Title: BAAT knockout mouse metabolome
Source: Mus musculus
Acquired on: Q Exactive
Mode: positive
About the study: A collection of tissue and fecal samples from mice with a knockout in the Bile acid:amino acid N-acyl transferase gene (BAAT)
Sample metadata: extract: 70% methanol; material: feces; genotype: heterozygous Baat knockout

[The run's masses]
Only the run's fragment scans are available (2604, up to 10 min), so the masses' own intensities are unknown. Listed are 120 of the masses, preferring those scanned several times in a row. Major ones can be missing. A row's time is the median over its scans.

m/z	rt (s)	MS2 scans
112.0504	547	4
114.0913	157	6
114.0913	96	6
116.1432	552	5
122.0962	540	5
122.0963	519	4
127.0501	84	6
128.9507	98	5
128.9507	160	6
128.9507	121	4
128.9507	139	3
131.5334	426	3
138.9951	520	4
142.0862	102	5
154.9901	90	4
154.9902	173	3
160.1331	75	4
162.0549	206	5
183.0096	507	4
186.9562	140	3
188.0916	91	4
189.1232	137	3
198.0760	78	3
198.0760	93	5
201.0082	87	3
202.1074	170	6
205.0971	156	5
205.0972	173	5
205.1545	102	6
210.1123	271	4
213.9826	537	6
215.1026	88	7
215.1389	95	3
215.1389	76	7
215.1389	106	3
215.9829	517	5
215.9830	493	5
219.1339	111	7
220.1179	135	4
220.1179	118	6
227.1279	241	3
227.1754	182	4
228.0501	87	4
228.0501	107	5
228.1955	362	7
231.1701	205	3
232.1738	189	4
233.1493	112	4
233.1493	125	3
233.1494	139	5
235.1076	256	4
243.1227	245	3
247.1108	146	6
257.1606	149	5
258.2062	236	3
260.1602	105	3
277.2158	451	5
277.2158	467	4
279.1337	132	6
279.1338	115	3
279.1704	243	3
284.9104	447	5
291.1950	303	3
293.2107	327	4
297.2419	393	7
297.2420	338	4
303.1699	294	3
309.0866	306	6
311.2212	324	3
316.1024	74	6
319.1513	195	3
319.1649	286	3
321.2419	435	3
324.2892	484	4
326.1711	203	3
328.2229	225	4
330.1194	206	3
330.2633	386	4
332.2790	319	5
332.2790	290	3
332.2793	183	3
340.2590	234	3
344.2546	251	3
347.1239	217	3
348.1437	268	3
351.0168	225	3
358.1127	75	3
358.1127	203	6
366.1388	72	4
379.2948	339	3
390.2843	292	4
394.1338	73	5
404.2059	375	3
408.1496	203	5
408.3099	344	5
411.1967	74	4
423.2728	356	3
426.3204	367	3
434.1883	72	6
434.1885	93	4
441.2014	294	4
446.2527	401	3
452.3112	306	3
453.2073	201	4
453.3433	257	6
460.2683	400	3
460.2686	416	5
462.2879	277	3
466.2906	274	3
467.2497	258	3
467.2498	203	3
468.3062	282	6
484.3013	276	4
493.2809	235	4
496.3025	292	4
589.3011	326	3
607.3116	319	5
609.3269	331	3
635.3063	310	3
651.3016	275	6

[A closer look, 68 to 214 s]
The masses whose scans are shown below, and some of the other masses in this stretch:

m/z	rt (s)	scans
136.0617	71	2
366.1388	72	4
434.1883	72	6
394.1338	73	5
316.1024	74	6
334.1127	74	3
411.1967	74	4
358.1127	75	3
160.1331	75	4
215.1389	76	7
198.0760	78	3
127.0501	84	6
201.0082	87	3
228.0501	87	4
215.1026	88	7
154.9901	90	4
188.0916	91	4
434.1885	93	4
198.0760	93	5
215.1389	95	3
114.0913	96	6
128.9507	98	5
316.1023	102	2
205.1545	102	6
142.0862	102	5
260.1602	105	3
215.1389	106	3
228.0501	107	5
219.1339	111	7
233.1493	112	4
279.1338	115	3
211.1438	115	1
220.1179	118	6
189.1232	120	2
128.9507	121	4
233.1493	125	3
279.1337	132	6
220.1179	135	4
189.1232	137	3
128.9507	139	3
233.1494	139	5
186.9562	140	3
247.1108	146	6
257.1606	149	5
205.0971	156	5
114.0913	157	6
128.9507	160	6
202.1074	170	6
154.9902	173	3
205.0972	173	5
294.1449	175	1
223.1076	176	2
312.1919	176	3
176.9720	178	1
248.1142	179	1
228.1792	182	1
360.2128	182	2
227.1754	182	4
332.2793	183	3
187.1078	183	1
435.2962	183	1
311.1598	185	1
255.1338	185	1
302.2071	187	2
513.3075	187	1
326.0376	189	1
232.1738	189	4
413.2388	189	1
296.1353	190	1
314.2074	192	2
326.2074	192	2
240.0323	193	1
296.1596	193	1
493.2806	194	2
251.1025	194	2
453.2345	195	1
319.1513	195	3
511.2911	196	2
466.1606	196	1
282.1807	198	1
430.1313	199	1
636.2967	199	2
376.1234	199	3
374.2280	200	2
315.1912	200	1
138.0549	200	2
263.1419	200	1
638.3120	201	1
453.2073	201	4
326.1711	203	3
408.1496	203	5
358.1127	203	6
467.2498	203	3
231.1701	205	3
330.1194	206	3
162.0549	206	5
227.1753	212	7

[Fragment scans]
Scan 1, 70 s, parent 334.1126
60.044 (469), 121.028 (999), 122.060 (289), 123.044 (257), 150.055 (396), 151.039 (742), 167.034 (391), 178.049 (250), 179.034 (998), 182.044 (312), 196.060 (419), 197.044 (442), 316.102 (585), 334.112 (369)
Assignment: Ion formula C13H20NO9+; adduct and structure open. (p = 1.00).
Chance of each structure: 5-N-Acetyl-9-O-acetyl-2-deoxy-2,3-didehydro-neuraminic acid, CC(=O)NC1C(O)C=C(C(=O)O)OC1C(O)C(O)COC(C)=O as [M+H]+, p=15%; N-Acetyl-9-O-acetylneuraminic acid, CC(=O)NC1C(O)CC(O)(C(=O)O)OC1C(O)C(O)COC(C)=O as [M+H-H2O]+, p=10%; CC(=O)NC1C(O)CC2(OC(C)=O)OC1C(C(O)CO)OC2=O as [M+H]+, p=5%; CC(=O)NC1C(O)CC2(O)OC1C(C(O)COC(C)=O)OC2=O as [M+H]+, p=3%; not listed, p=67%
Assigned peaks: 334.112 precursor; 316.102 C13H18NO8+; 197.044 C9H9O5+; 196.060 C9H10NO4+; 182.044 C8H8NO4+; 179.034 C9H7O4+; 178.049 C9H8NO3+; 167.034 C8H7O4+; 151.039 C8H7O3+; 150.055 C8H8NO2+; 123.044 C7H7O2+; 122.060 C7H8NO+; 121.028 C7H5O2+; 60.044 C2H6NO+

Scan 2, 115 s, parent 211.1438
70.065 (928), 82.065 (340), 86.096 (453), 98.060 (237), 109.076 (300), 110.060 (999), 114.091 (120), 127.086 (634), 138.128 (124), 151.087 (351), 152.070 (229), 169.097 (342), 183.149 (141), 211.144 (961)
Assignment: Ion formula C11H19N2O2+; adduct and structure open. (p = 1.00).
Assigned peaks: 211.144 precursor; 183.149 C10H19N2O+; 169.097 C8H13N2O2+; 152.070 C8H10NO2+; 151.087 C8H11N2O+; 138.128 C9H16N+; 127.086 C6H11N2O+; 114.091 C6H12NO+; 110.060 C6H8NO+; 109.076 C6H9N2+; 98.060 C5H8NO+; 86.096 C5H12N+; 82.065 C5H8N+; 70.065 C4H8N+

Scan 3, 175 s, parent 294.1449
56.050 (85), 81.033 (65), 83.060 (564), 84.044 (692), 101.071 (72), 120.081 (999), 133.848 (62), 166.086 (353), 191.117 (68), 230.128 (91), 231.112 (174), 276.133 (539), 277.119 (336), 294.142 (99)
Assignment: [M+H]+ of C14H19N3O4; a weak lead is Gln-Phe, NC(=O)CCC(N)C(=O)NC(Cc1ccccc1)C(=O)O or something close to it. (p = 0.69). Likely class: Carboxylic acids and derivatives.
Assigned peaks: 294.142 precursor; 277.119 C14H17N2O4+; 276.133 C14H18N3O3+; 231.112 C13H15N2O2+; 230.128 C13H16N3O+; 191.117 C11H15N2O+; 166.086 C9H12NO2+; 120.081 C8H10N+; 101.071 C4H9N2O+; 84.044 C4H6NO+; 83.060 C4H7N2+; 81.033 C5H5O+; 56.050 C3H6N+

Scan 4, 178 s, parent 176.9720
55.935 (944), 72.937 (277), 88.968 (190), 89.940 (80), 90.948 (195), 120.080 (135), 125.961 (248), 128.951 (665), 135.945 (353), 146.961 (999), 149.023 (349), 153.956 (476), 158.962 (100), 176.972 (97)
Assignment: Likely inorganic or metal-containing ion. (p = 0.80)

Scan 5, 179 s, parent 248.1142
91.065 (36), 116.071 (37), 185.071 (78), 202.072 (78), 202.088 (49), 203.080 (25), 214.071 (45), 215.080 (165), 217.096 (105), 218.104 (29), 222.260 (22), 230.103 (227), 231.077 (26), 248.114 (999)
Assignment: Ion C11H14N5O2+, likely [M+H]+ of C11H13N5O2; structure open. (p = 0.75).
Chance of each structure for C11H13N5O2 [M+H]+: CC(CO)c1cn2c3nc[nH]c3c(=O)n(C)c2n1 (in silico), p=17%; not listed, p=83%
Assigned peaks: 248.114 precursor; 230.103 C11H12N5O+; 218.104 C10H12N5O+; 217.096 C10H11N5O+•; 215.080 C10H9N5O+•; 214.071 C10H8N5O+; 203.080 C9H9N5O+•; 202.072 C9H8N5O+; 116.071 C5H10NO2+

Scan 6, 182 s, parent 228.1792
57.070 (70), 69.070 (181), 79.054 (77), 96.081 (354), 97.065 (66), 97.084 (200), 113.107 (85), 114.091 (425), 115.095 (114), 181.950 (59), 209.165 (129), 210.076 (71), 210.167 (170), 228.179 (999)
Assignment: Ion formula C12H23N2O2+; adduct and structure open. What was isolated is the M+1 isotope of that ion. (p = 0.97)

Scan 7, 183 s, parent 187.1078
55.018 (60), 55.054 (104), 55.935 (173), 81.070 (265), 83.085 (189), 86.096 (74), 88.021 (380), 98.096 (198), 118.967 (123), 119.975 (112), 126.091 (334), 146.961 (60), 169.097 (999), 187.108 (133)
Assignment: Ion C8H15N2O3+, likely [M+H]+ of C8H14N2O3; structure open. (p = 0.90).
Chance of each structure for C8H14N2O3 [M+H]+: 4-(5-methyl-2-oxoimidazolidin-4-yl)butanoic acid, CC1NC(=O)NC1CCCC(=O)O, p=35%; 5-(2-oxoimidazolidin-4-yl)pentanoic acid, O=C(O)CCCCC1CNC(=O)N1, p=4%; not listed, p=61%
Assigned peaks: 187.108 precursor; 169.097 C8H13N2O2+; 126.091 C7H12NO+; 98.096 C6H12N+; 86.096 C5H12N+; 83.085 C6H11+; 81.070 C6H9+; 55.054 C4H7+; 55.018 C3H3O+

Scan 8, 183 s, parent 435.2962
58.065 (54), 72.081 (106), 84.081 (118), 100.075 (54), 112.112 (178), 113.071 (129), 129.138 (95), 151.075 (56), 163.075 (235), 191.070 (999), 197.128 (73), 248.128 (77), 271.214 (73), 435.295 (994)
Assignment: Tentative formulas, best first: C23H39N4O4+, score 0.56. Top candidate: [M+H]+ of C23H38N4O4. Assuming C23H39N4O4+: peaks explained: 248.128 C14H18NO3+, 197.128 C10H17N2O2+, 191.070 C11H11O3+, 163.075 C10H11O2+, 151.075 C9H11O2+, 129.138 C7H17N2+, 113.071 C5H9N2O+, 112.112 C7H14N+, 100.075 C5H10NO+, 84.081 C5H10N+, 72.081 C4H10N+, 58.065 C3H8N+.

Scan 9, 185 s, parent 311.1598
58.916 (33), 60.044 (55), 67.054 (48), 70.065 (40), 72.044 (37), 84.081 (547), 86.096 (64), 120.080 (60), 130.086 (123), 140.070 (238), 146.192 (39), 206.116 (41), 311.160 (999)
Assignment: Ion C15H23N2O5+, likely [M+H]+ of C15H22N2O5; structure open. (p = 0.84).
Assigned peaks: 311.160 precursor; 140.070 C7H10NO2+; 130.086 C6H12NO2+; 120.080 C8H10N+; 86.096 C5H12N+; 84.081 C5H10N+; 72.044 C3H6NO+; 70.065 C4H8N+; 67.054 C5H7+; 60.044 C2H6NO+

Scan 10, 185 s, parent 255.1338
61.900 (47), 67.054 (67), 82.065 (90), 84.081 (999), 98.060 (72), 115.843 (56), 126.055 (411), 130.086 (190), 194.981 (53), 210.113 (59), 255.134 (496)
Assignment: Ion formula C12H19N2O4+; adduct and structure open. (p = 1.00). Likely class: Carboxylic acids and derivatives.
Assigned peaks: 255.134 precursor; 210.113 C11H16NO3+; 130.086 C6H12NO2+; 126.055 C6H8NO2+; 98.060 C5H8NO+; 84.081 C5H10N+; 82.065 C5H8N+; 67.054 C5H7+

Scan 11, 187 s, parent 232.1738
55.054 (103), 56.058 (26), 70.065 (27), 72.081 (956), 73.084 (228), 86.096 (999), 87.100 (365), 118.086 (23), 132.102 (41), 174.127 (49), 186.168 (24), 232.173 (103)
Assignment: [M+H]+ of C11H22N2O3; a weak lead is ValylIsoleucine, CCC(C)C(NC(=O)C(N)C(C)C)C(=O)O or something close to it. (p = 0.51) Likely class: Carboxylic acids and derivatives. What was isolated is the M+1 isotope of that ion.

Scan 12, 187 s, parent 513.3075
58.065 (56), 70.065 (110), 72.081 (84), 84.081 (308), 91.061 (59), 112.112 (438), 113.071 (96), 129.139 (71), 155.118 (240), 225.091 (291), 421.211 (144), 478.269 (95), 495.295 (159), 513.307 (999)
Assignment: Tentative formulas, best first: C28H41N4O5+, score 0.16. Low-mass fragments fit 155.118 C8H15N2O+, 129.139 C7H17N2+, 113.071 C5H9N2O+, 112.112 C7H14N+, 84.081 C5H10N+, 72.081 C4H10N+, 70.065 C4H8N+, 58.065 C3H8N+. Commonly read as 84.081 (lysine or pipecolate immonium), 70.065 (proline immonium), though other structures fit.

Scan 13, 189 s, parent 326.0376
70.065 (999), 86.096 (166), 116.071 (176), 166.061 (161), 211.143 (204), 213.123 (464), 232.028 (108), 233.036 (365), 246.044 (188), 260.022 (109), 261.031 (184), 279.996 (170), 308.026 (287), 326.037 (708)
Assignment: Likely Urothion, CSc1c(C(O)CO)sc2nc3nc(N)[nH]c(=O)c3nc12 (C11H11N5O3S2, [M+H]+). (p = 0.71).
Chance of each structure for C11H11N5O3S2 [M+H]+: Urothion, CSc1c(C(O)CO)sc2nc3nc(N)[nH]c(=O)c3nc12, p=71%; not listed, p=29%
Assigned peaks: 326.037 precursor; 308.026 C11H10N5O2S2+; 279.996 C9H6N5O2S2+; 261.031 C10H7N5O2S+•; 246.044 C10H8N5OS+; 233.036 C9H7N5OS+•; 232.028 C9H6N5OS+; 166.061 C7H8N3O2+; 70.065 C4H8N+

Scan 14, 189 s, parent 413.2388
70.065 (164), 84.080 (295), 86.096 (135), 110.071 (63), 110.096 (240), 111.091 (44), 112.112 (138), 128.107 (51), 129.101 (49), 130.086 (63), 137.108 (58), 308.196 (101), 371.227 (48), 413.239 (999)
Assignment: Best ion formula, uncertain: C19H33N4O6+. (p = 0.50).
Assigned peaks: 413.239 precursor; 371.227 C17H31N4O5+; 308.196 C16H26N3O3+; 137.108 C8H13N2+; 130.086 C6H12NO2+; 129.101 C6H13N2O+; 128.107 C7H14NO+; 112.112 C7H14N+; 111.091 C6H11N2+; 110.096 C7H12N+; 110.071 C5H8N3+; 86.096 C5H12N+; 84.080 C5H10N+; 70.065 C4H8N+

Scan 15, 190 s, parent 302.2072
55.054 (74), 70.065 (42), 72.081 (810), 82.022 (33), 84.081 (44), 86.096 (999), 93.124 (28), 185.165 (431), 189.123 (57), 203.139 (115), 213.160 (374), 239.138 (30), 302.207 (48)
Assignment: [M+H]+ of C14H27N3O4; a weak lead is Ile-Val-Ala, CCC(C)C(N)C(=O)NC(C(=O)NC(C)C(=O)O)C(C)C or something close to it. (p = 0.51).
Chance of each structure for C14H27N3O4 [M+H]+: Ile-Val-Ala, CCC(C)C(N)C(=O)NC(C(=O)NC(C)C(=O)O)C(C)C, p=24%; Val-Ile-Ala, CCC(C)C(NC(=O)C(N)C(C)C)C(=O)NC(C)C(=O)O, p=4%; Leu-Val-Ala, CC(C)CC(N)C(=O)NC(C(=O)NC(C)C(=O)O)C(C)C, p=3%; not listed, p=69%
Assigned peaks: 302.207 precursor; 213.160 C11H21N2O2+; 203.139 C9H19N2O3+; 189.123 C8H17N2O3+; 185.165 C10H21N2O+; 86.096 C5H12N+; 84.081 C5H10N+; 72.081 C4H10N+; 70.065 C4H8N+; 55.054 C4H7+

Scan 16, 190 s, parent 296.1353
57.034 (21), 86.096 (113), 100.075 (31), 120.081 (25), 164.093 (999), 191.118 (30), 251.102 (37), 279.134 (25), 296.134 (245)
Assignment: Tentatively N6,N6-Dimethyladenosine, CN(C)c1ncnc2c1ncn2C1OC(CO)C(O)C1O (C12H17N5O4, [M+H]+). (p = 0.56). Likely class: Purine nucleosides.
Chance of each structure for C12H17N5O4 [M+H]+: N6,N6-Dimethyladenosine, CN(C)c1ncnc2c1ncn2C1OC(CO)C(O)C1O, p=56%; not listed, p=44%
Assigned peaks: 296.134 precursor; 164.093 C7H10N5+; 86.096 C5H12N+

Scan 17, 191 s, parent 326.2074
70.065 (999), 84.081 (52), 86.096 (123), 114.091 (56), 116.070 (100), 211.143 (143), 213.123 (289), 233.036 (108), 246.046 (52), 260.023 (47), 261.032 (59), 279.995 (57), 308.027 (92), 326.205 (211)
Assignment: [M+H]+ of C16H27N3O4; a weak lead is Ile-Pro-Pro, CCC(C)C(N)C(=O)N1CCCC1C(=O)N1CCCC1C(=O)O or something close to it. (p = 0.54). Likely class: Polypeptides.
Assigned peaks: 326.205 precursor; 213.123 C10H17N2O3+; 211.143 C11H19N2O2+; 116.070 C5H10NO2+; 114.091 C6H12NO+; 86.096 C5H12N+; 84.081 C5H10N+; 70.065 C4H8N+

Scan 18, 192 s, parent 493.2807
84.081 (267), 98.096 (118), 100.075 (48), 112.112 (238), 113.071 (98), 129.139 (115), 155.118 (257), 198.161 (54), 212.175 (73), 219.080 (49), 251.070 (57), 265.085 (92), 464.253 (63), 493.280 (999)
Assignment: [M+H]+ of C28H36N4O4; a weak lead is O=C1CC2NCCCNCCCCN(CCCN1)C(=O)C1c3c(cccc32)OC1c1ccc(O)cc1 or something close to it. (p = 0.52).
Assigned peaks: 493.280 precursor; 464.253 C27H34N3O4+; 265.085 C17H13O3+; 251.070 C16H11O3+; 219.080 C16H11O+; 212.175 C11H22N3O+; 198.161 C10H20N3O+; 155.118 C8H15N2O+; 129.139 C7H17N2+; 113.071 C5H9N2O+; 112.112 C7H14N+; 100.075 C5H10NO+; 98.096 C6H12N+; 84.081 C5H10N+

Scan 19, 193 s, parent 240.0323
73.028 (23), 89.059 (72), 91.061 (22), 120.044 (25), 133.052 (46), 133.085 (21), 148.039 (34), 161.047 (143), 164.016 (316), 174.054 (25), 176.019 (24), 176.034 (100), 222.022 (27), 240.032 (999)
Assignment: Ion C10H10NO4S+, likely [M+H]+ of C10H9NO4S; structure open. (p = 0.95).
Chance of each structure for C10H9NO4S [M+H]+: 4-hydroxy-3-methylsulfonyl-1H-quinolin-2-one, CS(=O)(=O)c1c(O)c2ccccc2[nH]c1=O, p=38%; not listed, p=62%
Assigned peaks: 240.032 precursor; 222.022 C10H8NO3S+; 176.034 C9H6NO3+; 174.054 C10H8NO2+; 164.016 C8H6NOS+; 161.047 C9H7NO2+•; 148.039 C8H6NO2+; 133.052 C8H7NO+•; 120.044 C7H6NO+; 73.028 C3H5O2+

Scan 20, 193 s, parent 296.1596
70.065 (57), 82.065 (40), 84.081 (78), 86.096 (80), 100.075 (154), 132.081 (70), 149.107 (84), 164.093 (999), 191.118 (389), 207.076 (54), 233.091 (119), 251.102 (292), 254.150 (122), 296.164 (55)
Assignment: Best ion formula, uncertain: C14H22N3O4+. This scan alone may not settle the call. (p = 0.82).
Assigned peaks: 296.164 precursor; 254.150 C12H20N3O3+; 251.102 C12H15N2O4+; 233.091 C12H13N2O3+; 207.076 C10H11N2O3+; 191.118 C11H15N2O+; 149.107 C9H13N2+; 132.081 C9H10N+; 100.075 C5H10NO+; 86.096 C5H12N+; 84.081 C5H10N+; 82.065 C5H8N+; 70.065 C4H8N+

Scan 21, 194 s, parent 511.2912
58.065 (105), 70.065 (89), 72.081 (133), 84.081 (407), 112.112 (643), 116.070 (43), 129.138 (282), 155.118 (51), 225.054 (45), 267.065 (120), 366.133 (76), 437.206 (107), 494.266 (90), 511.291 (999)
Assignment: Best ion formula, uncertain: C28H39N4O5+. Another ion of the same compound would help confirm this. (p = 0.70).
Assigned peaks: 511.291 precursor; 494.266 C28H36N3O5+; 437.206 C25H29N2O5+; 366.133 C21H20NO5+; 225.054 C14H9O3+; 155.118 C8H15N2O+; 129.138 C7H17N2+; 116.070 C5H10NO2+; 112.112 C7H14N+; 84.081 C5H10N+; 72.081 C4H10N+; 70.065 C4H8N+; 58.065 C3H8N+

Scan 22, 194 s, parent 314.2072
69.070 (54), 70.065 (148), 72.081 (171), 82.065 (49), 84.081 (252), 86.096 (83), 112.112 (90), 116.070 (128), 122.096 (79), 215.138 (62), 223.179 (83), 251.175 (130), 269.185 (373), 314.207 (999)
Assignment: Ion formula C15H28N3O4+; adduct and structure open. This scan alone may not settle the call. (p = 0.96).
Assigned peaks: 314.207 precursor; 269.185 C14H25N2O3+; 251.175 C14H23N2O2+; 223.179 C13H23N2O+; 215.138 C10H19N2O3+; 122.096 C8H12N+; 116.070 C5H10NO2+; 112.112 C7H14N+; 86.096 C5H12N+; 84.081 C5H10N+; 82.065 C5H8N+; 72.081 C4H10N+; 70.065 C4H8N+; 69.070 C5H9+

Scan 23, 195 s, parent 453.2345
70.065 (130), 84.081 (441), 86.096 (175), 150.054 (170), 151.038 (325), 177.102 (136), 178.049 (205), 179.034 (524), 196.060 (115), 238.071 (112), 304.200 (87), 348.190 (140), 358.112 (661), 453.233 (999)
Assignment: Low-mass fragments fit 86.096 C5H12N+, 84.081 C5H10N+, 70.065 C4H8N+. Commonly read as 86.096 (leucine or isoleucine immonium), 84.081 (lysine or pipecolate immonium), 70.065 (proline immonium), though other structures fit.

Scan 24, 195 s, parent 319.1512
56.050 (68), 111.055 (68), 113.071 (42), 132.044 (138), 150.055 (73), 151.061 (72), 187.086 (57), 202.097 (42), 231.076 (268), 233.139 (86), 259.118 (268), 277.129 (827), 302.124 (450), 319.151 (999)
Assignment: Best ion formula, uncertain: C14H19N6O3+. This scan alone may not settle the call. (p = 0.75).
Assigned peaks: 319.151 precursor; 302.124 C14H16N5O3+; 277.129 C13H17N4O3+; 259.118 C13H15N4O2+; 233.139 C12H17N4O+; 231.076 C12H11N2O3+; 202.097 C11H12N3O+; 187.086 C11H11N2O+; 151.061 C6H7N4O+; 150.055 C8H8NO2+; 132.044 C8H6NO+; 113.071 C5H9N2O+; 111.055 C5H7N2O+; 56.050 C3H6N+

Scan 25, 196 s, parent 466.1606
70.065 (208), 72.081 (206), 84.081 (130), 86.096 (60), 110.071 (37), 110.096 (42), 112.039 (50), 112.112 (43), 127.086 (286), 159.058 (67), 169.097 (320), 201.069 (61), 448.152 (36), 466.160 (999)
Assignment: Tentative formulas, best first: C24H24N3O7+, score 0.82; C25H28N3O2S2+, score 0.10. Top candidate: [M+H]+ of C24H23N3O7. Assuming C24H24N3O7+: assigned ions: 201.069 C16H9+, 169.097 C8H13N2O2+, 127.086 C6H11N2O+, 112.112 C7H14N+, 112.039 C5H6NO2+, 110.096 C7H12N+, 110.071 C5H8N3+, 86.096 C5H12N+, 84.081 C5H10N+, 72.081 C4H10N+, 70.065 C4H8N+.

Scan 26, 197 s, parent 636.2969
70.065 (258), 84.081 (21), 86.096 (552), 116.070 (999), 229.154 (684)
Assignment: Best ion formula, uncertain: C26H43N7NaO10+. Another ion of the same compound would help confirm this. (p = 0.64).
Assigned peaks: 229.154 C11H21N2O3+; 116.070 C5H10NO2+; 86.096 C5H12N+; 70.065 C4H8N+

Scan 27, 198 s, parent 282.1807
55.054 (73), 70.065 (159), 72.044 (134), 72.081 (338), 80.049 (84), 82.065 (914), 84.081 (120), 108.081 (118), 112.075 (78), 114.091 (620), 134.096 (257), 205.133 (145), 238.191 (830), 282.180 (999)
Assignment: Best ion formula, uncertain: C14H24N3O3+. This scan alone may not settle the call. (p = 0.80).
Assigned peaks: 282.180 precursor; 238.191 C13H24N3O+; 205.133 C12H17N2O+; 134.096 C9H12N+; 114.091 C6H12NO+; 112.075 C6H10NO+; 108.081 C7H10N+; 84.081 C5H10N+; 82.065 C5H8N+; 80.049 C5H6N+; 72.081 C4H10N+; 72.044 C3H6NO+; 70.065 C4H8N+; 55.054 C4H7+

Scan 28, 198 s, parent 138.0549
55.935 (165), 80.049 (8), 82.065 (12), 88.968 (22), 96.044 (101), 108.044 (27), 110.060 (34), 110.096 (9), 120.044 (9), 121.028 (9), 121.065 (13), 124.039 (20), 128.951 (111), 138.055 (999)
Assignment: Ion formula C7H8NO2+; adduct and structure open.

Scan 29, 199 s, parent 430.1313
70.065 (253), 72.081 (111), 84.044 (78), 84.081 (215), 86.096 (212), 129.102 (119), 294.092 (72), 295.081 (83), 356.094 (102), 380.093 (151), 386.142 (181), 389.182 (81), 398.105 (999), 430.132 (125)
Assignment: Ion C16H25NNaO11+, likely [M+Na]+ of C16H25NO11; structure open. Another ion of the same compound would help confirm this. (p = 0.81).
Assigned peaks: 430.132 precursor; 398.105 C15H21NNaO10+; 386.142 C15H25NNaO9+; 356.094 C13H19NNaO9+; 295.081 C14H15O7+; 86.096 C5H12N+; 84.081 C5H10N+; 84.044 C4H6NO+; 72.081 C4H10N+; 70.065 C4H8N+

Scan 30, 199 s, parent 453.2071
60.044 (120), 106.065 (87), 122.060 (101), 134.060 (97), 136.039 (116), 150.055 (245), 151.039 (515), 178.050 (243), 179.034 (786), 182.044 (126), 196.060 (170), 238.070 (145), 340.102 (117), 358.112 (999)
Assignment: Best ion formula, uncertain: C18H33N2O11+. (p = 0.59).
Assigned peaks: 358.112 C15H20NO9+; 340.102 C15H18NO8+; 238.070 C11H12NO5+; 196.060 C9H10NO4+; 182.044 C8H8NO4+; 179.034 C9H7O4+; 178.050 C9H8NO3+; 151.039 C8H7O3+; 150.055 C8H8NO2+; 136.039 C7H6NO2+; 134.060 C8H8NO+; 122.060 C7H8NO+; 106.065 C7H8N+; 60.044 C2H6NO+

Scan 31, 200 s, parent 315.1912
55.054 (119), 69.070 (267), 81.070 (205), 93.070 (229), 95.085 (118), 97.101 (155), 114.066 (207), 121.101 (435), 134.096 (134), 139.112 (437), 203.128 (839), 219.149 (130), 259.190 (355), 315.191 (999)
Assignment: Best ion formula, uncertain: C15H27N2O5+. Another ion of the same compound would help confirm this. (p = 0.89).
Assigned peaks: 315.191 precursor; 259.190 C14H27O4+; 219.149 C13H19N2O+; 203.128 C10H19O4+; 139.112 C9H15O+; 134.096 C9H12N+; 121.101 C9H13+; 97.101 C7H13+; 95.085 C7H11+; 93.070 C7H9+; 81.070 C6H9+; 69.070 C5H9+; 55.054 C4H7+

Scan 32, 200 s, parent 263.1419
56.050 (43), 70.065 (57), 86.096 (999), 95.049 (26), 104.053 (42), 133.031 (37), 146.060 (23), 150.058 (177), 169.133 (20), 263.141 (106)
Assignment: Ion C11H23N2O3S+, likely [M+H]+ of C11H22N2O3S; structure open. (p = 0.93).
Chance of each structure for C11H22N2O3S [M+H]+: Leu-met, CSCCC(NC(=O)C(N)CC(C)C)C(=O)O, p=17%; H-Ile-Met-OH, CCC(C)C(N)C(=O)NC(CCSC)C(=O)O, p=7%; not listed, p=76%
Assigned peaks: 263.141 precursor; 150.058 C5H12NO2S+; 104.053 C4H10NS+; 86.096 C5H12N+; 70.065 C4H8N+; 56.050 C3H6N+

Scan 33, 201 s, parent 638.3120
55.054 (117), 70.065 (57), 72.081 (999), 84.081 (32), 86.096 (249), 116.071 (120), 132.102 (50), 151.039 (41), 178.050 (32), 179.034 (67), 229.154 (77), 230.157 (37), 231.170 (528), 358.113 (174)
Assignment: Tentative formulas, best first: C27H48N3O14+, score 0.24. Low-mass fragments fit 132.102 C6H14NO2+, 116.071 C5H10NO2+, 86.096 C5H12N+, 72.081 C4H10N+, 70.065 C4H8N+, 55.054 C4H7+. Commonly read as 86.096 (leucine or isoleucine immonium), though other structures fit.

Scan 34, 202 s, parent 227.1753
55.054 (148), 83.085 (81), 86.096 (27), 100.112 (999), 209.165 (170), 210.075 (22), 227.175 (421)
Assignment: Best ion formula, uncertain: C12H23N2O2+. (p = 0.86).
Assigned peaks: 227.175 precursor; 209.165 C12H21N2O+; 100.112 C6H14N+; 83.085 C6H11+; 55.054 C4H7+

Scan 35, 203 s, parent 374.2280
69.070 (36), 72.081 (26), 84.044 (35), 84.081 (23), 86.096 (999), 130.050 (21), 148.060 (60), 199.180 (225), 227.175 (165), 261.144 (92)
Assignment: [M+H]+ of C17H31N3O6; a weak lead is Ile-Ile-Glu, CCC(C)C(N)C(=O)NC(C(=O)NC(CCC(=O)O)C(=O)O)C(C)CC or something close to it. (p = 0.51).
Chance of each structure for C17H31N3O6 [M+H]+: Ile-Ile-Glu, CCC(C)C(N)C(=O)NC(C(=O)NC(CCC(=O)O)C(=O)O)C(C)CC, p=17%; Leu-Leu-Glu, CC(C)CC(N)C(=O)NC(CC(C)C)C(=O)NC(CCC(=O)O)C(=O)O, p=10%; Ile-Leu-Glu, CCC(C)C(N)C(=O)NC(CC(C)C)C(=O)NC(CCC(=O)O)C(=O)O, p=7%; Leu-Ile-Glu, CCC(C)C(NC(=O)C(N)CC(C)C)C(=O)NC(CCC(=O)O)C(=O)O, p=5%; not listed, p=61%
Assigned peaks: 261.144 C11H21N2O5+; 227.175 C12H23N2O2+; 199.180 C11H23N2O+; 148.060 C5H10NO4+; 86.096 C5H12N+

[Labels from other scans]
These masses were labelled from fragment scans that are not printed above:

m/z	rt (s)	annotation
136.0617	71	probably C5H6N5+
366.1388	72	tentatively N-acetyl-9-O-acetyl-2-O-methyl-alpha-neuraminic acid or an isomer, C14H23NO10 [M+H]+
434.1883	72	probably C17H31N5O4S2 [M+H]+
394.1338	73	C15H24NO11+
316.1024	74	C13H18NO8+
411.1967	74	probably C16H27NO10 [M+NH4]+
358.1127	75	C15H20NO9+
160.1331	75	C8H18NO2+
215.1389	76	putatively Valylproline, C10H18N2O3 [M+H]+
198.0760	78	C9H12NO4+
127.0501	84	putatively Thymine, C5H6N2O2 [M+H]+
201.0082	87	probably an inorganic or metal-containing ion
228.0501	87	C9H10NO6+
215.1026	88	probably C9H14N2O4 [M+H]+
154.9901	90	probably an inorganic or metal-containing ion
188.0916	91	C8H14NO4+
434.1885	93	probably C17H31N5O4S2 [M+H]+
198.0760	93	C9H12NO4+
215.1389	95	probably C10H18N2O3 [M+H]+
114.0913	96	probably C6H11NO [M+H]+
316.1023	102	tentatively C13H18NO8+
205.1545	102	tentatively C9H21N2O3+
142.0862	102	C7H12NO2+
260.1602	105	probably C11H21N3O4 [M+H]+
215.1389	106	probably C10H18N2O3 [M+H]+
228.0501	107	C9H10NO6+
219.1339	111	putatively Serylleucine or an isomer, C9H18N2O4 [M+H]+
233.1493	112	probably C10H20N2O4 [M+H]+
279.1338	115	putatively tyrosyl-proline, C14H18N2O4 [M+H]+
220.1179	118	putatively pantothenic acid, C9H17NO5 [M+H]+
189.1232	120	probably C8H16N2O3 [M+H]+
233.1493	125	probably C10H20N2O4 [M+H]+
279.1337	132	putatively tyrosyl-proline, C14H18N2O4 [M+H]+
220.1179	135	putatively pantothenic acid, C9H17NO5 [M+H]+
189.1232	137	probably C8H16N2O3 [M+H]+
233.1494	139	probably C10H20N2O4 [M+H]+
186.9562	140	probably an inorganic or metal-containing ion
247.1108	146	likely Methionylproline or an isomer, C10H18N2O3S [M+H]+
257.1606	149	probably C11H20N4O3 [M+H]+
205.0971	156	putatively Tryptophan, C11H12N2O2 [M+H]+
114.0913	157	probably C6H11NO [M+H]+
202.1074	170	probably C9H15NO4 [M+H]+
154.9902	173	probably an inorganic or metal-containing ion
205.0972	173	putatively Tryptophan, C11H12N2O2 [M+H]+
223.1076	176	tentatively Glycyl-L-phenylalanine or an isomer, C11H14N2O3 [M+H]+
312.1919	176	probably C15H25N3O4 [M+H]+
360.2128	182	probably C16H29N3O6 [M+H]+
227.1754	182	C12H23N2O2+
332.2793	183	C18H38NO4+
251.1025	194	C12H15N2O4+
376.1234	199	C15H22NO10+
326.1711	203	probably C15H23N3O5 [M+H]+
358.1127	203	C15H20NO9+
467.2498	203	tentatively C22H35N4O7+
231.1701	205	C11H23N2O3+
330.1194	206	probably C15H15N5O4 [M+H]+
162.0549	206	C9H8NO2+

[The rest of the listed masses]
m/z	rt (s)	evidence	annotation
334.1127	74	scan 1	C13H20NO9+
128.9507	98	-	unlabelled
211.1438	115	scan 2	C11H19N2O2+
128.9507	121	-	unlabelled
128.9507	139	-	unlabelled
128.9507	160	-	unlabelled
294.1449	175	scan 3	tentatively Gln-Phe or an isomer, C14H19N3O4 [M+H]+
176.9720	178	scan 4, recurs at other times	probably an inorganic or metal-containing ion (perhaps background, or a peak's tail)
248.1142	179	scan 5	probably C11H13N5O2 [M+H]+
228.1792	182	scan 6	perhaps an isotope peak of C12H23N2O2+
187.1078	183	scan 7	probably C8H14N2O3 [M+H]+
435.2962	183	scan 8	unlabelled
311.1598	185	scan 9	probably C15H22N2O5 [M+H]+
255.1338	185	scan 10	C12H19N2O4+
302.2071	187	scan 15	tentatively Ile-Val-Ala or an isomer, C14H27N3O4 [M+H]+
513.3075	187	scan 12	unlabelled
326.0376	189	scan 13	likely Urothion, C11H11N5O3S2 [M+H]+
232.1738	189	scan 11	perhaps an isotope peak of C11H23N2O3+
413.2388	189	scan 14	tentatively C19H33N4O6+
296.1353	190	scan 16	tentatively N6,N6-Dimethyladenosine, C12H17N5O4 [M+H]+
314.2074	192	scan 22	probably C15H28N3O4+
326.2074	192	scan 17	tentatively Ile-Pro-Pro or an isomer, C16H27N3O4 [M+H]+
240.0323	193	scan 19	probably C10H9NO4S [M+H]+
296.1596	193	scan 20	tentatively C14H22N3O4+
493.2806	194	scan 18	tentatively O=C1CC2NCCCNCCCCN(CCCN1)C(=O)C1c3c(cccc32)OC1c1ccc(O)cc1 or an isomer, C28H36N4O4 [M+H]+
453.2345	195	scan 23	unlabelled
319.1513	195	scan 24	tentatively C14H19N6O3+
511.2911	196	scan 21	tentatively C28H39N4O5+
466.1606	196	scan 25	unlabelled
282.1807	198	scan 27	tentatively C14H24N3O3+
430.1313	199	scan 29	probably C16H25NO11 [M+Na]+
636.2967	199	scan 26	tentatively C26H43N7NaO10+
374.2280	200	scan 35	tentatively Ile-Ile-Glu or an isomer, C17H31N3O6 [M+H]+
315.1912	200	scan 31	tentatively C15H27N2O5+
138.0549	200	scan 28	probably C7H8NO2+
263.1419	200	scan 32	probably C11H22N2O3S [M+H]+
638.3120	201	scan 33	unlabelled
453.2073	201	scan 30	tentatively C18H33N2O11+
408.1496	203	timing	probably [M+H]+ of the molecule that gives 430.1313 (C16H25NO11)
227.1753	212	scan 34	tentatively C12H23N2O2+

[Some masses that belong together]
- At 199 s, 2 masses probably come from one molecule, C16H25NO11: 430.1313 [M+Na]+ and 408.1496 [M+H]+.